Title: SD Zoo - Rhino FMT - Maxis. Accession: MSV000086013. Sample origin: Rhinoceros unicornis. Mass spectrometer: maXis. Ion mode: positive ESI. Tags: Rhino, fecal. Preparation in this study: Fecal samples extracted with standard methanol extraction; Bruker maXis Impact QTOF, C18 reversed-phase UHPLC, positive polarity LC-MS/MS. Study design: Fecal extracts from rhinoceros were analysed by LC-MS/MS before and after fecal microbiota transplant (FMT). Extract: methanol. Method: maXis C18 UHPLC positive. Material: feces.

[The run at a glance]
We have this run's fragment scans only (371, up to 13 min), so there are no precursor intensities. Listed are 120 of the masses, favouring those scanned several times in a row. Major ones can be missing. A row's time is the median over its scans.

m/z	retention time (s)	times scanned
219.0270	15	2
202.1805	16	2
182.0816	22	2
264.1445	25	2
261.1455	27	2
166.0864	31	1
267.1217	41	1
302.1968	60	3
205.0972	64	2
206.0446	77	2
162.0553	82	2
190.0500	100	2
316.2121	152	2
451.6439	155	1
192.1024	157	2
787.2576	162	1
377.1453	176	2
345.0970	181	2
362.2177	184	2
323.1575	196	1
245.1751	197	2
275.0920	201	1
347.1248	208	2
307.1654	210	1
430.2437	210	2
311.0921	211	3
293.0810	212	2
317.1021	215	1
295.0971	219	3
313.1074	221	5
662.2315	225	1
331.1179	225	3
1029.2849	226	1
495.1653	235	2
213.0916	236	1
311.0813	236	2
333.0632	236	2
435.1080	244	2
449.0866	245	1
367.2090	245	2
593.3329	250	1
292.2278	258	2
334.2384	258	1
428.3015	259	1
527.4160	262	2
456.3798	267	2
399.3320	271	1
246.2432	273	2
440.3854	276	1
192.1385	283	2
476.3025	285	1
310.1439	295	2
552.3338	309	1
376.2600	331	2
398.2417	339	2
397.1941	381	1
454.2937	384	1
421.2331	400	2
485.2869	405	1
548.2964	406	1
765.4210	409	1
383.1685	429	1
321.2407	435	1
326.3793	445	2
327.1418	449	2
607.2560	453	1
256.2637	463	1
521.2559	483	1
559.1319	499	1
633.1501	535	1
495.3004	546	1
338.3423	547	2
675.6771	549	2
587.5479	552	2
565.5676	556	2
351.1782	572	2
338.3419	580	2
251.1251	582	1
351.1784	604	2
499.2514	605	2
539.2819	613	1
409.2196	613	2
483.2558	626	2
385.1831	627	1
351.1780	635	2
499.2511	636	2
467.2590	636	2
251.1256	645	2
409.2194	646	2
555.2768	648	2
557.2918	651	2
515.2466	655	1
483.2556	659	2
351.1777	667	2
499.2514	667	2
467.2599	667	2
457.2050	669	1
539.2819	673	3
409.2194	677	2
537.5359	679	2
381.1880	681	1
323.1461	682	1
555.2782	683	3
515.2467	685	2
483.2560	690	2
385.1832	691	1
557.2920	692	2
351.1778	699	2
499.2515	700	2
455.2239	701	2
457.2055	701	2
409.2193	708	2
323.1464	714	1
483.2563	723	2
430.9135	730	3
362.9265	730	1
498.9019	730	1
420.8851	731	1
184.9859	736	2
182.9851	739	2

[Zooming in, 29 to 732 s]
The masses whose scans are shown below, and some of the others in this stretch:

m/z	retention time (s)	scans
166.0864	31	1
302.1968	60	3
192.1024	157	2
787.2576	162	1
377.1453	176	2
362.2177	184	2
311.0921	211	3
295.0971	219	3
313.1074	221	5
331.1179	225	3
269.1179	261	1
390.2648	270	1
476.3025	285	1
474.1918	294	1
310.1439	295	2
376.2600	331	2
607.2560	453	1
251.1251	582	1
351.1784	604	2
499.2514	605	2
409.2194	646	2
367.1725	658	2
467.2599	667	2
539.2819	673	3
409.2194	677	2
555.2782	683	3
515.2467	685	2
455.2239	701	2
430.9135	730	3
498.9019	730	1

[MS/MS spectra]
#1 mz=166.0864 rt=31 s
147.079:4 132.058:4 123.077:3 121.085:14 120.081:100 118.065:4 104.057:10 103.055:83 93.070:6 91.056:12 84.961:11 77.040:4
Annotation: [M+H]+ of C9H11NO2, probably Phenylalanine, NC(Cc1ccccc1)C(=O)O. Likely class: Carboxylic acids and derivatives. A better scan would help confirm this.
Assigned peaks:
- m/z 93.070 C7H9+ (piece *Cc1ccccc1)
- m/z 103.055 C8H7+
- m/z 118.065 C8H8N+
- m/z 120.081 C8H10N+ phenylalanine immonium
Structure candidates for C9H11NO2 [M+H]+, most likely first:
- Phenylalanine, NC(Cc1ccccc1)C(=O)O (89%)
- other (11%)

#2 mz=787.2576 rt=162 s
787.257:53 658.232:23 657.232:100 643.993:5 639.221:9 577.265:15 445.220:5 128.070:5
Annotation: Best ion formula, uncertain: C31H44N6O16P+. Likely class: Organooxygen compounds.
Assigned peaks:
- m/z 128.070 C6H10NO2+
- m/z 787.257 precursor

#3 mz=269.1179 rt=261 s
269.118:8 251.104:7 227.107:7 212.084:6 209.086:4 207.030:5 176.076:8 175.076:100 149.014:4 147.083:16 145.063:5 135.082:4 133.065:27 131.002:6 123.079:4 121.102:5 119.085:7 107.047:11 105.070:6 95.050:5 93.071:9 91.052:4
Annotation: Best ion formula, uncertain: C17H17O3+. A better scan would help confirm this.
Assigned peaks:
- m/z 93.071 C7H9+
- m/z 95.050 C6H7O+
- m/z 105.070 C8H9+
- m/z 121.102 C9H13+
- m/z 133.065 C9H9O+
- m/z 175.076 C11H11O2+
- m/z 227.107 C15H15O2+
- m/z 269.118 precursor

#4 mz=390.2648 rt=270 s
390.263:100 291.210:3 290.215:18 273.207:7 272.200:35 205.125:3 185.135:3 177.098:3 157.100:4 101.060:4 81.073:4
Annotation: The ion is C23H36NO4+. A better scan would help confirm this.
Assigned peaks:
- m/z 101.060 C5H9O2+
- m/z 272.200 C18H26NO+
- m/z 273.207 C15H29O4+
- m/z 291.210 C22H27+
- m/z 390.263 precursor

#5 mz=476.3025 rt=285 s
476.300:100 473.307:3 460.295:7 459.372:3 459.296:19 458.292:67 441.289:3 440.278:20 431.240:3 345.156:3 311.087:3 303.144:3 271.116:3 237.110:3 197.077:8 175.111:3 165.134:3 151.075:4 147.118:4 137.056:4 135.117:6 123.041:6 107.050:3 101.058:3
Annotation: Best ion formula, uncertain: C27H42NO6+. A better scan would help confirm this.
Assigned peaks:
- m/z 107.050 C7H7O+
- m/z 135.117 C10H15+
- m/z 151.075 C9H11O2+
- m/z 440.278 C27H38NO4+
- m/z 458.292 C27H40NO5+
- m/z 476.300 precursor

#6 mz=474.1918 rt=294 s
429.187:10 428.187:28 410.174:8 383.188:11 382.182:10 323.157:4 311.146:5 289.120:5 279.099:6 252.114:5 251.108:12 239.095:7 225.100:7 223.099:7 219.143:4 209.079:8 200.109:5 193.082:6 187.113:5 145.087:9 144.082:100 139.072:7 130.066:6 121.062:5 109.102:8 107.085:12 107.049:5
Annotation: Mass differences fit CH2O2 to 428.187. Small ions: 144.082 C10H10N+, 130.066 C9H8N+, 109.102 C8H13+. Ranked ion formulas (unconfirmed): C20H32N3O8S+ 0.13. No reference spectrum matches.

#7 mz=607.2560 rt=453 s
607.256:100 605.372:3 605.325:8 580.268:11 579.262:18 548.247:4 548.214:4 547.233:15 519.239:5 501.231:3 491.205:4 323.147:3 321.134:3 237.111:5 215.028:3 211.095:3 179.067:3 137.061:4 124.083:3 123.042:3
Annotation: Best ion formula, uncertain: C35H35N4O6+.
Assigned peaks:
- m/z 137.061 C8H9O2+
- m/z 179.067 C5H11N2O5+
- m/z 211.095 C9H13N3O3+•
- m/z 491.205 C27H29N3O6+•
- m/z 519.239 C32H31N4O3+
- m/z 547.233 C33H31N4O4+
- m/z 579.262 C34H35N4O5+
- m/z 607.256 precursor

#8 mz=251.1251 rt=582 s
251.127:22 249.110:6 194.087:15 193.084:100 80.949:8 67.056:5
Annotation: Ion C12H20NaO4+, likely [M+Na]+ of C12H20O4; structure open.
Assigned peaks:
- m/z 193.084 C9H14NaO3+
- m/z 251.127 precursor

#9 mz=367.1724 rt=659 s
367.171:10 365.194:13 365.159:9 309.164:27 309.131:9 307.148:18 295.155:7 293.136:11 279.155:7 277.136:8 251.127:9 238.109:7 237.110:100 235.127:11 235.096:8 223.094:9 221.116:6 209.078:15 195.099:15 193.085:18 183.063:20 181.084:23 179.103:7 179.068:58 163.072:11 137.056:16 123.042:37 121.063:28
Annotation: Ion C17H28NaO7+, likely [M+Na]+ of C17H28O7; structure open. A better scan would help confirm this.
Assigned peaks:
- m/z 121.063 C6H10NaO+
- m/z 179.068 C8H12NaO3+
- m/z 181.084 C8H14NaO3+
- m/z 183.063 C7H12NaO4+
- m/z 193.085 C11H13O3+
- m/z 221.116 C11H18NaO3+
- m/z 223.094 C10H16NaO4+
- m/z 235.096 C11H16NaO4+
- m/z 251.127 C12H20NaO4+
- m/z 293.136 C14H22NaO5+
- m/z 295.155 C16H23O5+
- m/z 309.131 C14H22NaO6+
- m/z 367.171 precursor

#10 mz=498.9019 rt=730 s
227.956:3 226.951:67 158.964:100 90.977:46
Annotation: Reads as salt cluster ion.

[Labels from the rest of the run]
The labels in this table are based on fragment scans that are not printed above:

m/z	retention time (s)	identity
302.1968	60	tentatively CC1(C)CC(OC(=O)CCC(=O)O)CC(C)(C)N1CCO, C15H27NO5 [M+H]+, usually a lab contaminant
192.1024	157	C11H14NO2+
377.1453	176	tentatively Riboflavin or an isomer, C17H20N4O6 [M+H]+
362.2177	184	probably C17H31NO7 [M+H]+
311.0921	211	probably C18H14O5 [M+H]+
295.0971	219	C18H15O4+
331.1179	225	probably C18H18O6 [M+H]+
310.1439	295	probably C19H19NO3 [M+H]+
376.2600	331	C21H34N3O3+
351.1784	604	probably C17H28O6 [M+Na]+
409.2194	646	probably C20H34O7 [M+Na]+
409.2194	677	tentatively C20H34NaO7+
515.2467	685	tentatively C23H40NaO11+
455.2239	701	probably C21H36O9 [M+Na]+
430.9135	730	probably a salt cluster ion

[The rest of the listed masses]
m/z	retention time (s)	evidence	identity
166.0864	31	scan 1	likely Phenylalanine, C9H11NO2 [M+H]+
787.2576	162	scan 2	tentatively C31H44N6O16P+
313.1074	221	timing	probably [M+H-H2O]+ of the molecule that gives 331.1179 (C18H18O6)
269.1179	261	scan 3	tentatively C17H17O3+
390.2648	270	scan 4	probably C23H36NO4+
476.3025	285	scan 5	tentatively C27H42NO6+
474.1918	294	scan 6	not assigned
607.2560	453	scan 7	tentatively C35H35N4O6+
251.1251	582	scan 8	probably C12H20O4 [M+Na]+
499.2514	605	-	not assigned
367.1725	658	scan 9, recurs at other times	probably C17H28O7 [M+Na]+ (perhaps background, or a peak's tail)
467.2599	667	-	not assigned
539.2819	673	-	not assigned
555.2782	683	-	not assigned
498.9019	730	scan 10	probably a salt cluster ion

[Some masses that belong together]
- At 225 s, 2 masses probably come from one molecule, C18H18O6: 331.1179 [M+H]+ and 313.1074 [M+H-H2O]+.